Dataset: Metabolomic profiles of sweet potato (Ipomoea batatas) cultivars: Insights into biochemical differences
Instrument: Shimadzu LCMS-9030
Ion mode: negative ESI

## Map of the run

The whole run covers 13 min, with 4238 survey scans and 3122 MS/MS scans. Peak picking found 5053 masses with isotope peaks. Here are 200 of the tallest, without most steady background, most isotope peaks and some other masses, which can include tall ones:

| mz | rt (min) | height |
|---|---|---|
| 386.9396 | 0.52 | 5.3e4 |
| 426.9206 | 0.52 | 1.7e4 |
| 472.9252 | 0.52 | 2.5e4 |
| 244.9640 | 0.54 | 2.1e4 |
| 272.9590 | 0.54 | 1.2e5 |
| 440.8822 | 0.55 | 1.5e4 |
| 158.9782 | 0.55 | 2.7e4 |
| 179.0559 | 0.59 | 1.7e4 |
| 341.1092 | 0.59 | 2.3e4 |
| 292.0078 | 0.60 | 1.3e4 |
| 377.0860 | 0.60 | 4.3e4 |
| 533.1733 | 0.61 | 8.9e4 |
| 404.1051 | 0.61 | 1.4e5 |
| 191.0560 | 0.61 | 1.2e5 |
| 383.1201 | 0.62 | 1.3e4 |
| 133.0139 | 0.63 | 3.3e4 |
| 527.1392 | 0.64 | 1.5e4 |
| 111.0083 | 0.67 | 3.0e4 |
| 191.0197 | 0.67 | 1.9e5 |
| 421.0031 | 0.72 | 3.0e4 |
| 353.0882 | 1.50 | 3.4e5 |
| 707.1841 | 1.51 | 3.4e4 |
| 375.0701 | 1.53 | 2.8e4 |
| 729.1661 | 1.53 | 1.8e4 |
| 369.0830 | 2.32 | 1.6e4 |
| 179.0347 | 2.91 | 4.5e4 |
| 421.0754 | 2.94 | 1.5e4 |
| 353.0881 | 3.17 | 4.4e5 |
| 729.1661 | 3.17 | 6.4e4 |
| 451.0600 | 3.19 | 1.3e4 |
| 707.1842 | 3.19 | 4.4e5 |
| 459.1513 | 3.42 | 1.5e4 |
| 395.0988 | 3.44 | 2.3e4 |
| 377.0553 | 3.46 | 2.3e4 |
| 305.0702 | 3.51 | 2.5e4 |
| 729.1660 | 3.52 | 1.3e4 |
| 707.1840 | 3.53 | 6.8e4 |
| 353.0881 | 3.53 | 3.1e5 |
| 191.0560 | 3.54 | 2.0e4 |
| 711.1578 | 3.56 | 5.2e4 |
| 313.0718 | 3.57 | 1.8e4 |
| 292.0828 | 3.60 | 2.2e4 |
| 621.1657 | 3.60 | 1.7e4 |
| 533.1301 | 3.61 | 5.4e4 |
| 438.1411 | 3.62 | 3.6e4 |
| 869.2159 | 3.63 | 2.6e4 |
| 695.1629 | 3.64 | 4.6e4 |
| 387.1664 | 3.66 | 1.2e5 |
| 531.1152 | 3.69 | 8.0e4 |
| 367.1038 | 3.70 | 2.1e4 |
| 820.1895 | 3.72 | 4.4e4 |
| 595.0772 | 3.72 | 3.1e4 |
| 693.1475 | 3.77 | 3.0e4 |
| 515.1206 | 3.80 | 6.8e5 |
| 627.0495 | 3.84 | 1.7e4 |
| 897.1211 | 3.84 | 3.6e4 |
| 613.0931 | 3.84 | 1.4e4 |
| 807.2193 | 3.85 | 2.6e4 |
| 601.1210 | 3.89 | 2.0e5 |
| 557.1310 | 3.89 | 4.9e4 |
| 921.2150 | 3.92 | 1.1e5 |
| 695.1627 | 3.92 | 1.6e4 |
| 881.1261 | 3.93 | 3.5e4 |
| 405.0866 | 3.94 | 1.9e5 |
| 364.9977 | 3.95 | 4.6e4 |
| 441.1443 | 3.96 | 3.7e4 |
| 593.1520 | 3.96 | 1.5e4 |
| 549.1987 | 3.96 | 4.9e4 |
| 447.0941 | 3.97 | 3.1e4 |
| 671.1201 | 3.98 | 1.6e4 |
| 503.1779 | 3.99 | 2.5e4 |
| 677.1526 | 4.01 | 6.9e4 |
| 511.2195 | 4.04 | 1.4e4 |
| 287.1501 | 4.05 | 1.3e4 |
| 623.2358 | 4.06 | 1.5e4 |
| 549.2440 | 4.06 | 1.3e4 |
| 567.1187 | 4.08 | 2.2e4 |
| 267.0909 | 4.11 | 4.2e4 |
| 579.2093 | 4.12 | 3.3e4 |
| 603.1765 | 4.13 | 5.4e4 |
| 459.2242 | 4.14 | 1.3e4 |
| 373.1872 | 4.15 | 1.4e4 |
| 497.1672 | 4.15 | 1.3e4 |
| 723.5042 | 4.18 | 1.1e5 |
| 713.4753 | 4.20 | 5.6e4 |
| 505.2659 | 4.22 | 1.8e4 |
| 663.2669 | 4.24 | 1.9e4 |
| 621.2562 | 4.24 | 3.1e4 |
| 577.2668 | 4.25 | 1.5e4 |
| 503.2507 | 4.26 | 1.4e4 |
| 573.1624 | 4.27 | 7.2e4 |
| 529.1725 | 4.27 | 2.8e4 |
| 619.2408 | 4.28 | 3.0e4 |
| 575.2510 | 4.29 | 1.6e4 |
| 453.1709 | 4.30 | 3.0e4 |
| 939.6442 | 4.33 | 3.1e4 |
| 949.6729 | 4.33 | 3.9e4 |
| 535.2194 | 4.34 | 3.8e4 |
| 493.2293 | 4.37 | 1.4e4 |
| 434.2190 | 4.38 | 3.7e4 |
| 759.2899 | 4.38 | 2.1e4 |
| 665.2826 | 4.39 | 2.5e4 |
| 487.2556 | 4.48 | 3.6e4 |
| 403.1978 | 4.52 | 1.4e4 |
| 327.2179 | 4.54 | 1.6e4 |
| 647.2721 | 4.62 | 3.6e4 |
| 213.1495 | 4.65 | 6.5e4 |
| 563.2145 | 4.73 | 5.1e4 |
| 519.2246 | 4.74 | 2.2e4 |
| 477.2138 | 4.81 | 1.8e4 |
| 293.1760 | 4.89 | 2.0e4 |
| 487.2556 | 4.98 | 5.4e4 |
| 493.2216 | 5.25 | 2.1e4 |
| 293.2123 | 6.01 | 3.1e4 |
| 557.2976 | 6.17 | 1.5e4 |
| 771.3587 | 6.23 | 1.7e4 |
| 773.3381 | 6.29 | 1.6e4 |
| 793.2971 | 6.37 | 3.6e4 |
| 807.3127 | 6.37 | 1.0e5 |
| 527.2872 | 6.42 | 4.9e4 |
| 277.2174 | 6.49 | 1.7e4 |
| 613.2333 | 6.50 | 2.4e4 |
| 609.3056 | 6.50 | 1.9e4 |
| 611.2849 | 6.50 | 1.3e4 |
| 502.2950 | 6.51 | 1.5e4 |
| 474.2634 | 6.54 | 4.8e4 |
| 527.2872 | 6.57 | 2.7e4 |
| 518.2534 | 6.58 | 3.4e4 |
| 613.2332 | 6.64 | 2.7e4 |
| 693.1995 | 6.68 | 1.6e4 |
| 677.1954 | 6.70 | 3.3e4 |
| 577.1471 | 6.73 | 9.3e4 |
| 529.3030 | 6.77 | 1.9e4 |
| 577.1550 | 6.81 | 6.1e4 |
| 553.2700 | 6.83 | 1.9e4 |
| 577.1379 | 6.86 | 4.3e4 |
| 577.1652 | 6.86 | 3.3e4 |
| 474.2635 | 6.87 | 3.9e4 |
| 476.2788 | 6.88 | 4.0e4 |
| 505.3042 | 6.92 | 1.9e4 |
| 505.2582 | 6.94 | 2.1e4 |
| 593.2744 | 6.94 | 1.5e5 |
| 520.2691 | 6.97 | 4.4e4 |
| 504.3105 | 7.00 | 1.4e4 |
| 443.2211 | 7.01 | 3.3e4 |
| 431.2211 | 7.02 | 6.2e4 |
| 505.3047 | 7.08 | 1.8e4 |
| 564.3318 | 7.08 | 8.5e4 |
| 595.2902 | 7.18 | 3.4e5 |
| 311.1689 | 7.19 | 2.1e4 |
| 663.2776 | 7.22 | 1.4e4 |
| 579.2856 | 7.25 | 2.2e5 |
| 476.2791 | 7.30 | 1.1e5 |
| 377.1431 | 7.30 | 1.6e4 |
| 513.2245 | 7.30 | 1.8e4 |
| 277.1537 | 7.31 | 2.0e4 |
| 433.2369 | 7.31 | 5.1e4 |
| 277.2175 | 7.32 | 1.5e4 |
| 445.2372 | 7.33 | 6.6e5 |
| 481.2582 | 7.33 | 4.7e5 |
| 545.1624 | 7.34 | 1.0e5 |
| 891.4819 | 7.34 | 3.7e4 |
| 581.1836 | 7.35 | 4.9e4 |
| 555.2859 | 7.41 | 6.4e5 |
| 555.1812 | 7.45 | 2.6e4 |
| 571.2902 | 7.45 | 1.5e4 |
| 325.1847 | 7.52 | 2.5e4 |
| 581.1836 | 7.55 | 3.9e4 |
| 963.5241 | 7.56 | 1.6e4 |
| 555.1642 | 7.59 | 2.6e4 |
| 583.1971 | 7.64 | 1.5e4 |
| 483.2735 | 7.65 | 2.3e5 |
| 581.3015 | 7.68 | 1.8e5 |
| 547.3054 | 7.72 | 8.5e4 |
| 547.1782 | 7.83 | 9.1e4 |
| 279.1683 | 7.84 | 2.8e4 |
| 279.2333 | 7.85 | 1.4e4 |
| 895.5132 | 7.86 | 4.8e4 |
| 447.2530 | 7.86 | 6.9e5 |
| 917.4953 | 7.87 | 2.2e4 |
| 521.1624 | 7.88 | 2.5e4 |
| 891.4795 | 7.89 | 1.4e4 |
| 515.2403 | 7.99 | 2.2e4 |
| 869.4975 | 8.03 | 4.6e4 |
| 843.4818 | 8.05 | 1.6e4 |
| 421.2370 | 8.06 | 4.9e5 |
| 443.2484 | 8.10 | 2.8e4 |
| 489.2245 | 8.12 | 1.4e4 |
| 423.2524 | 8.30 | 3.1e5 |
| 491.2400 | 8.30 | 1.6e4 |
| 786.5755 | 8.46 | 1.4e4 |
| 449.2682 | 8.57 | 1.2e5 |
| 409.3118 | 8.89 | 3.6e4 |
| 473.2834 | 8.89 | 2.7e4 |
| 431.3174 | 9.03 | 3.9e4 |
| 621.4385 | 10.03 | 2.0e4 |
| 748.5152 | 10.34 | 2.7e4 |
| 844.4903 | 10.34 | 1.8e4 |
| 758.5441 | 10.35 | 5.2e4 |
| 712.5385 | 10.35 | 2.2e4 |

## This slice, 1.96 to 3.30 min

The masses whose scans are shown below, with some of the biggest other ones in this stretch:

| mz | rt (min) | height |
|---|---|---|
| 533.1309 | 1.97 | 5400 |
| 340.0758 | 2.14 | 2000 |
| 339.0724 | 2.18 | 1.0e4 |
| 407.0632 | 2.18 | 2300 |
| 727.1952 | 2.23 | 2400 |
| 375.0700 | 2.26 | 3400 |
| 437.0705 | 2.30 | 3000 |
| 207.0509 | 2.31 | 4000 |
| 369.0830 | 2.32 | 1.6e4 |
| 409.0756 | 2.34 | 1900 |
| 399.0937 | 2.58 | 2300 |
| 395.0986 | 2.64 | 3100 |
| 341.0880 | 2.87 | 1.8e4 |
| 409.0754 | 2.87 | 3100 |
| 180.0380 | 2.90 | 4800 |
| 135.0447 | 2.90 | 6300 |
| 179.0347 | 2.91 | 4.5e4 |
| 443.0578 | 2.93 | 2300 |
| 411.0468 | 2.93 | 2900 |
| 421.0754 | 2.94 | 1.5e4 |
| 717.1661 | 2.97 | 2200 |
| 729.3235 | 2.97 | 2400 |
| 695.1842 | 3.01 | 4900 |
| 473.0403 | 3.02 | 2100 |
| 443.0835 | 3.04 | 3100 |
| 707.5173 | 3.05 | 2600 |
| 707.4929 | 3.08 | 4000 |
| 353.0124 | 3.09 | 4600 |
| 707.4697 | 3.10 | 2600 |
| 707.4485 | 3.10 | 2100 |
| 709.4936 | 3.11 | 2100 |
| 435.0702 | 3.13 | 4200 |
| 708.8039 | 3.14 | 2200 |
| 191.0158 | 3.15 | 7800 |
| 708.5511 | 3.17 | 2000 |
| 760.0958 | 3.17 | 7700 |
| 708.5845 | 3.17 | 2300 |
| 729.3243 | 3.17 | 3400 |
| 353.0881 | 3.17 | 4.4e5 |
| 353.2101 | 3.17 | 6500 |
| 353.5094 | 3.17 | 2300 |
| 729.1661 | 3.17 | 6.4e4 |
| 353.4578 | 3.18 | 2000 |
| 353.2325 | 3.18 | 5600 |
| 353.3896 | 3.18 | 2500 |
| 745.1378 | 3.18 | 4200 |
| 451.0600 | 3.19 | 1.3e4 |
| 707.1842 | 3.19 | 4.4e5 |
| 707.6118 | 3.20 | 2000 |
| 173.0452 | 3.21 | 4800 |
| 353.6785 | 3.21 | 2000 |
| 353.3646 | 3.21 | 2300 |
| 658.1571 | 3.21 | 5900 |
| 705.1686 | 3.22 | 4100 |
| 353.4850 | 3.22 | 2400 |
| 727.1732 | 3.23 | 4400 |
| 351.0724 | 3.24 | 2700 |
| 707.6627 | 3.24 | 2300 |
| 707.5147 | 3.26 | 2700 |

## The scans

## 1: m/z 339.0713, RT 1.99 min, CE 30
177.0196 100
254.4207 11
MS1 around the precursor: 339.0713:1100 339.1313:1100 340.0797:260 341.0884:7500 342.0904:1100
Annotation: Likely Esculin, O=c1ccc2cc(OC3OC(CO)C(O)C(O)C3O)c(O)cc2o1 or a close isomer (C15H16O9, [M-H]-). Estimated probability 0.89. Class: Coumarins and derivatives. This scan alone may not settle the call. The spectrum may be mixed.
Peaks:
  177.0196 C9H5O4-
Chance of each structure for C15H16O9 [M-H]-:
  0.47 Esculin, O=c1ccc2cc(OC3OC(CO)C(O)C(O)C3O)c(O)cc2o1
  0.06 Cichoriin, O=c1ccc2cc(O)c(OC3OC(CO)C(O)C(O)C3O)cc2o1
  0.03 Daphnin, O=c1ccc2ccc(OC3OC(CO)C(O)C(O)C3O)c(O)c2o1
  0.44 other

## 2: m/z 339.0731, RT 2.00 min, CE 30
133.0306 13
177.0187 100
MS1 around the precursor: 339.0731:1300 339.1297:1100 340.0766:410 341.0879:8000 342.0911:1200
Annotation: [M-H]- of C15H16O9; a weak lead is Esculin, O=c1ccc2cc(OC3OC(CO)C(O)C(O)C3O)c(O)cc2o1 or something close to it. Estimated probability 0.52. Class: Coumarins and derivatives.
Peaks:
  177.0187 C9H5O4-

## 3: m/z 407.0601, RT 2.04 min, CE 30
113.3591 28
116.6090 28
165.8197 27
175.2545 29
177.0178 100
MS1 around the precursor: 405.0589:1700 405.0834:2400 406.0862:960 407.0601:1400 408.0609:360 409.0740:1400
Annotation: Ion formula C16H16NaO11-; adduct and structure open. This ion alone may not settle the call. Much of the strong signal is not assigned to this ion.

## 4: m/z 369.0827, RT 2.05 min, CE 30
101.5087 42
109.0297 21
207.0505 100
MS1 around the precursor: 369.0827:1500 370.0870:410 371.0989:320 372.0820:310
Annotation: Ion C16H17O10-, likely [M-H]- of C16H18O10; structure open. Estimated probability 0.99.
Peaks:
  109.0297 C6H5O2-
  207.0505 C7H11O7-
Chance of each structure for C16H18O10 [M-H]-:
  0.13 O=C(C=Cc1ccc(O)c(O)c1)OC1CC(O)(C(=O)O)C(O)C(O)C1O
  0.06 O=C(C=Cc1ccc(O)c(O)c1)OC1C(O)C(O)CC(O)(C(=O)O)C1O (in silico)
  0.81 other

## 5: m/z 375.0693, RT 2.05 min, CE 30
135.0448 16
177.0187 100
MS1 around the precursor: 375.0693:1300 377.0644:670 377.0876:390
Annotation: Tentatively Cryptochlorogenic acid, O=C(C=Cc1ccc(O)c(O)c1)OC1C(O)CC(O)(C(=O)O)CC1O (C16H18O9, [M+Na-2H]-). Estimated probability 0.52. Class: Organooxygen compounds. This ion alone may not settle the call.
Peaks:
  135.0448 C8H7O2-
  177.0187 C9H5O4-

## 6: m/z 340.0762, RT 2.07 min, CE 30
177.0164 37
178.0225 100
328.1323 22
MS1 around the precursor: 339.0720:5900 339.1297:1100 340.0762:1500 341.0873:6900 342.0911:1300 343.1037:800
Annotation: Ion formula C15H15O9-; adduct and structure open. What was isolated is the M+1 isotope of that ion.

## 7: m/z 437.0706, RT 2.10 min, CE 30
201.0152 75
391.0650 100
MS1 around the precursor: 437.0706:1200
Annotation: Comes out with scan 4, and together they fit one molecule, C16H18O10, as [M-H]- there and [M-H+HCOONa]- here. So this ion is probably C17H18NaO12-.
Peaks:
  391.0650 C16H16NaO10- (loss of CH2O2)

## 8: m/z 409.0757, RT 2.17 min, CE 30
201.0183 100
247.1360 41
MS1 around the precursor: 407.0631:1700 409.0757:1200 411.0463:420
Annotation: [M-H+HCOONa]- of C15H18O9; a weak lead is Caffeic acid hexoside, O=C(C=Cc1ccc(O)c(O)c1)OC1OC(CO)C(O)C(O)C1O or something close to it. This ion alone may not settle the call. Estimated probability 0.63.

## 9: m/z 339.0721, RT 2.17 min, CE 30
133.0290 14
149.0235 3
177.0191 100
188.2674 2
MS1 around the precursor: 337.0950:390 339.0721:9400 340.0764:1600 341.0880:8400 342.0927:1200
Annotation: [M-H]- of C15H16O9; a weak lead is Esculin, O=c1ccc2cc(OC3OC(CO)C(O)C(O)C3O)c(O)cc2o1 or something close to it. Estimated probability 0.52. Class: Coumarins and derivatives.
Peaks:
  133.0290 C8H5O2-
  177.0191 C9H5O4-

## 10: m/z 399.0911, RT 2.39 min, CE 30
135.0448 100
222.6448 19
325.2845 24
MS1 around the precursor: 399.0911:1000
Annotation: Best ion formula, uncertain: C17H19O11-. This scan alone may not settle the call. Estimated probability 0.76.
Peaks:
  135.0448 C8H7O2-

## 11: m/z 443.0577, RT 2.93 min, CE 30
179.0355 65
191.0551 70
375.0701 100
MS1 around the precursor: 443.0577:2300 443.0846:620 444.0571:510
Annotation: Best ion formula, uncertain: C19H16NaO11-. This ion alone may not settle the call. Estimated probability 0.73.
Peaks:
  179.0355 C9H7O4-
  191.0551 C7H11O6-

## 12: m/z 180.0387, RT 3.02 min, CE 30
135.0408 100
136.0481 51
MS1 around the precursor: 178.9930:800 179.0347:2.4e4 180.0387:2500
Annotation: Best ion formula, uncertain: C9H7O4-. What was isolated is the M+1 isotope of that ion.

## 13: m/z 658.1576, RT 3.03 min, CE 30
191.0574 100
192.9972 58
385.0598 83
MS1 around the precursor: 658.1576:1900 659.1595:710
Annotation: Best ion formula, uncertain: C26H32N3O15S-. Estimated probability 0.66.
Peaks:
  191.0574 C10H9NO3-•
Chance of each structure for C26H33N3O15S [M-H]-:
  0.10 NC(CCC(=O)NC(CSc1cc(C=CC(=O)OC2CC(O)(C(=O)O)CC(O)C2O)cc(O)c1O)C(=O)NCC(=O)O)C(=O)O (in silico)
  0.06 NC(CCC(=O)NC(CSc1c(C=CC(=O)OC2CC(O)(C(=O)O)CC(O)C2O)ccc(O)c1O)C(=O)NCC(=O)O)C(=O)O (in silico)
  0.84 other

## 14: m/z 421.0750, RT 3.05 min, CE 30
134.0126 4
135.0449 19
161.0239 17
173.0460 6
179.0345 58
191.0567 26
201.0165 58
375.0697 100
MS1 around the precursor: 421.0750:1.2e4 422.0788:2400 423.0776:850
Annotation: Best ion formula, uncertain: C17H18NaO11-. This ion alone may not settle the call. Estimated probability 0.73.
Peaks:
  135.0449 C8H7O2-
  161.0239 C9H5O3-
  173.0460 C7H9O5-
  179.0345 C9H7O4-
  191.0567 C7H11O6-
  201.0165 C9H6NaO4-
  375.0697 C16H16NaO9- (loss of CH2O2)

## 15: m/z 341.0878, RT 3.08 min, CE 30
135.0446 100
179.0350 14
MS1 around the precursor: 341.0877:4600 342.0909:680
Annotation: Likely Caffeic acid hexoside, O=C(C=Cc1ccc(O)c(O)c1)OC1OC(CO)C(O)C(O)C1O or a close isomer (C15H18O9, [M-H]-). Estimated probability 0.81.
Peaks:
  135.0446 C8H7O2-
  179.0350 C9H7O4-
Chance of each structure for C15H18O9 [M-H]-:
  0.13 Caffeic acid hexoside, O=C(C=Cc1ccc(O)c(O)c1)OC1OC(CO)C(O)C(O)C1O
  0.05 O=C(C=Cc1ccc(O)c(O)c1)OC1C(O)C(O)C(O)C(O)C1O
  0.05 O=CC(OC(=O)C=Cc1ccc(O)c(O)c1)C(O)C(O)C(O)CO
  0.04 Glucocaffeic acid, O=C(O)C=Cc1ccc(OC2OC(CO)C(O)C(O)C2O)c(O)c1
  0.03 Caffeic acid 3-glucoside, O=C(O)C=Cc1ccc(O)c(OC2OC(CO)C(O)C(O)C2O)c1
  0.70 other

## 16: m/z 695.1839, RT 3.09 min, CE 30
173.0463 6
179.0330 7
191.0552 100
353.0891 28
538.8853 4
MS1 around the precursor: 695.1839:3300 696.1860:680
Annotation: Ion C31H35O18-, likely [M-H]- of C31H36O18; structure open. Estimated probability 0.78.
Peaks:
  191.0552 C7H11O6-
  353.0891 C16H17O9-

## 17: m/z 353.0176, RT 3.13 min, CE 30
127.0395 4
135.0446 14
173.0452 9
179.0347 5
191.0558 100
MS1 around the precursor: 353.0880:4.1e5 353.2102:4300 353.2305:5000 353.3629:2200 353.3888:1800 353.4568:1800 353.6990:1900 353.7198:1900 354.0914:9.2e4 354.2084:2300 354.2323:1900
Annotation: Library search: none. Tentative formulas, best first: C15H13O6S2- 0.16. The spectrum may be mixed.

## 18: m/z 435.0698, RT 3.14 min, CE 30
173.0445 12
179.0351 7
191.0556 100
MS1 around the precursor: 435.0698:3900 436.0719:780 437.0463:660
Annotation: Best ion formula, uncertain: C17H20ClO11-. This ion alone may not settle the call. Estimated probability 0.70.
Peaks:
  173.0445 C7H9O5-
  179.0351 C9H7O4-
  191.0556 C7H11O6-

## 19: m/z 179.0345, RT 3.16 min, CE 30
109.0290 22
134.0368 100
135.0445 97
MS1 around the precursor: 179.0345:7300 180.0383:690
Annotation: Likely Caffeic acid, O=C(O)C=Cc1ccc(O)c(O)c1 (C9H8O4, [M-H]-). Estimated probability 0.73.
Peaks:
  109.0290 C6H5O2- (loss of C3H2O2)
  134.0368 C8H6O2-•
  135.0445 C8H7O2- (loss of CO2)
Chance of each structure for C9H8O4 [M-H]-:
  0.73 Caffeic acid, O=C(O)C=Cc1ccc(O)c(O)c1
  0.27 other

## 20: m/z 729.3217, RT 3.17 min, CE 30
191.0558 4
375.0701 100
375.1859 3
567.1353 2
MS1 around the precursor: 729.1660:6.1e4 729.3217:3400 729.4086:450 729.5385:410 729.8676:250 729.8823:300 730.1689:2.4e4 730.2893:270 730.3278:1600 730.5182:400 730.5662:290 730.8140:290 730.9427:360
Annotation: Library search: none. Tentative formulas, best first: C42H50O9P- 0.27. The spectrum may be mixed.

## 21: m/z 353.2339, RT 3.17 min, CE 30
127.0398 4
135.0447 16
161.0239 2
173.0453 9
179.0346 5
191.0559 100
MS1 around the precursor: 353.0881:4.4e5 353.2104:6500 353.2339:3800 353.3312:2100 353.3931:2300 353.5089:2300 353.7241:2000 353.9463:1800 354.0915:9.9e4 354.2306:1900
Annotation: Ion formula C20H33O5-; adduct and structure open. Much of the strong signal is not assigned to this ion. The spectrum may be mixed.

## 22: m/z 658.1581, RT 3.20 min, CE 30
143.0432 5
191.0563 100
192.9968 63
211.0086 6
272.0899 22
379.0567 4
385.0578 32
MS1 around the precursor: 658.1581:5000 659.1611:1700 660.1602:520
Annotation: Best ion formula, uncertain: C26H32N3O15S-. Estimated probability 0.66.
Peaks:
  191.0563 C7H11O6-
  192.9968 C9H5O3S-
  211.0086 C5H7O9-

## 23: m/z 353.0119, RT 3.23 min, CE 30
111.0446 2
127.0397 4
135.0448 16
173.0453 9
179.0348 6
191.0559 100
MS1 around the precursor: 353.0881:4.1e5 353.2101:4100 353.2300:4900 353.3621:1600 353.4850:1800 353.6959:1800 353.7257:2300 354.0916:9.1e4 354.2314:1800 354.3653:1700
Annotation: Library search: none. Tentative formulas, best first: C10H13N2O8S2- 0.45. The spectrum may be mixed.

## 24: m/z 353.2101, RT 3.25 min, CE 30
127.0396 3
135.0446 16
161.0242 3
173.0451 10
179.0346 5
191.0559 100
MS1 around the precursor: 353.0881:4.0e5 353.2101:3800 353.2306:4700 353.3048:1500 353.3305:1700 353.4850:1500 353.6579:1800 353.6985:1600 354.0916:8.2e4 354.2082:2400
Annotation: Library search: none. Tentative formulas, best first: C16H34O6P- 0.84. The first would be C16H35O6P as [M-H]-. The spectrum may be mixed.

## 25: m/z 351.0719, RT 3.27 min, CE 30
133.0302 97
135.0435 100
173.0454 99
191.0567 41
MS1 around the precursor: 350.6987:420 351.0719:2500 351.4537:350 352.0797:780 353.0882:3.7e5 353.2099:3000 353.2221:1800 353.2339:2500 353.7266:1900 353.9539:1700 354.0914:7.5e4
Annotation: Ion formula C16H15O9-; adduct and structure open. Estimated probability 0.96. Class: Organooxygen compounds.
Peaks:
  133.0302 C8H5O2-
  173.0454 C7H9O5-

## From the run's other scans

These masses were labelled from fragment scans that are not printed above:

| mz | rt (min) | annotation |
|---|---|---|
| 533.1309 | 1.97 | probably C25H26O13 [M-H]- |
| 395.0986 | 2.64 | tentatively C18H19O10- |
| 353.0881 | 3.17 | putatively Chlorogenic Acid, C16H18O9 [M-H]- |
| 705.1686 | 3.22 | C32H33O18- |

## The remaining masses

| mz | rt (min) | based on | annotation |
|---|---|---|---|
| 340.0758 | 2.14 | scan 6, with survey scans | probably an isotope peak of 339.0724 |
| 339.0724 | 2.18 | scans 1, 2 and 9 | likely Esculin or an isomer, C15H16O9 [M-H]- (the spectrum may be mixed) |
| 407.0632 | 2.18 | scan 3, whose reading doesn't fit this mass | unlabelled |
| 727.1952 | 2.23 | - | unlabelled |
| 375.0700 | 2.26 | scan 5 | tentatively Cryptochlorogenic acid, C16H18O9 [M+Na-2H]- |
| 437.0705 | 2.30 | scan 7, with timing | probably [M-H+HCOONa]- of the molecule that gives 369.0830 (C16H18O10) |
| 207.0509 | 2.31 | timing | probably an in-source fragment of the molecule that gives 369.0830 (C16H18O10) |
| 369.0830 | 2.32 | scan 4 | probably C16H18O10 [M-H]- |
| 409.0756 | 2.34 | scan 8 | tentatively Caffeic acid hexoside or an isomer, C15H18O9 [M-H+HCOONa]- |
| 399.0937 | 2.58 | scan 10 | tentatively C17H19O11- |
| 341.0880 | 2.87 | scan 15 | likely Caffeic acid hexoside or an isomer, C15H18O9 [M-H]- |
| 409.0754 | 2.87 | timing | probably [M-H+HCOONa]- of the molecule that gives 341.0880 (likely Caffeic acid hexoside or an isomer) |
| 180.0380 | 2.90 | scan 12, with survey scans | probably an isotope peak of 179.0347 |
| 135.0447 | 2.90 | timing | probably an in-source fragment of the molecule that gives 179.0347 (likely Caffeic acid) |
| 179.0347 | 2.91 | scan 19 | likely Caffeic acid, C9H8O4 [M-H]- |
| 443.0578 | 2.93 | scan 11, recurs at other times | tentatively C19H16NaO11- (perhaps background, or a peak's tail) |
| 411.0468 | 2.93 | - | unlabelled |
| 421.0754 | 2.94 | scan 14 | tentatively C17H18NaO11- |
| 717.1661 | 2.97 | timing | probably [M+Na-2H]- of the molecule that gives 695.1842 (C31H36O18) |
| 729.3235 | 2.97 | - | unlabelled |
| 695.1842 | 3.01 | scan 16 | probably C31H36O18 [M-H]- |
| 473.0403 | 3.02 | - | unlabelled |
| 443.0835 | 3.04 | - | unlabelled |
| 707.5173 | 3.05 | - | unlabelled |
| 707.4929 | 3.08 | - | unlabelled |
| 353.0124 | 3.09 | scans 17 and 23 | unlabelled |
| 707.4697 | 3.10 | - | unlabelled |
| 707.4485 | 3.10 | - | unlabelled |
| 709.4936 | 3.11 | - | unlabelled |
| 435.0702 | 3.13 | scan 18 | tentatively C17H20ClO11- |
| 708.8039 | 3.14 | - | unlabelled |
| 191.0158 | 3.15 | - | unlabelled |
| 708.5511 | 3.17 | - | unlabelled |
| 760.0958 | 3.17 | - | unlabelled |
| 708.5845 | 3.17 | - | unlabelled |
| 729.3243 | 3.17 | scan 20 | unlabelled |
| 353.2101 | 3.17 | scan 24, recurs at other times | unlabelled (perhaps background, or a peak's tail) |
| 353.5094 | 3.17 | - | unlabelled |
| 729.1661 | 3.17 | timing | probably [2M+Na-2H]- of the molecule that gives 353.0881 (putatively Chlorogenic Acid) |
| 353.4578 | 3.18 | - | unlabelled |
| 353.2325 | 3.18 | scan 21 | probably C20H33O5- (the spectrum may be mixed) |
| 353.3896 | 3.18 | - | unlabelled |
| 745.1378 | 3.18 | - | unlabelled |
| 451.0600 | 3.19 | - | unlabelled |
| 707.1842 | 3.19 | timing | probably [2M-H]- of the molecule that gives 353.0881 (putatively Chlorogenic Acid) |
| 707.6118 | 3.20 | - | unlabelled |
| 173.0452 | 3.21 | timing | probably an in-source fragment of the molecule that gives 435.0702 (tentatively C17H20ClO11-) |
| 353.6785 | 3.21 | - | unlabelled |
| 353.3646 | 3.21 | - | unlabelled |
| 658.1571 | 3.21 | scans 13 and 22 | tentatively C26H32N3O15S- |
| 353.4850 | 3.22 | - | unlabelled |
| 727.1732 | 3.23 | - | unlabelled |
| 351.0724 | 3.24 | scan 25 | C16H15O9- |
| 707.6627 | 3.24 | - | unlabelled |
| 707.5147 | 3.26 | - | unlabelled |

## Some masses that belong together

- At 2.32 min, 3 masses probably come from one molecule, C16H18O10: 369.0830 [M-H]-, 437.0705 [M-H+HCOONa]- and 207.0509 fragment.
- At 2.87 min, 2 masses probably come from one molecule, likely Caffeic acid hexoside or an isomer (C15H18O9): 341.0880 [M-H]- and 409.0754 [M-H+HCOONa]-.
- At 2.91 min, 2 masses probably come from one molecule, likely Caffeic acid (C9H8O4): 179.0347 [M-H]- and 135.0447 fragment.
- At 3.01 min, 2 masses probably come from one molecule, C31H36O18: 695.1842 [M-H]- and 717.1661 [M+Na-2H]-.
- At 3.17 min, 3 masses probably come from one molecule, putatively Chlorogenic Acid (C16H18O9): 353.0881 [M-H]-, 707.1842 [2M-H]- and 729.1661 [2M+Na-2H]-.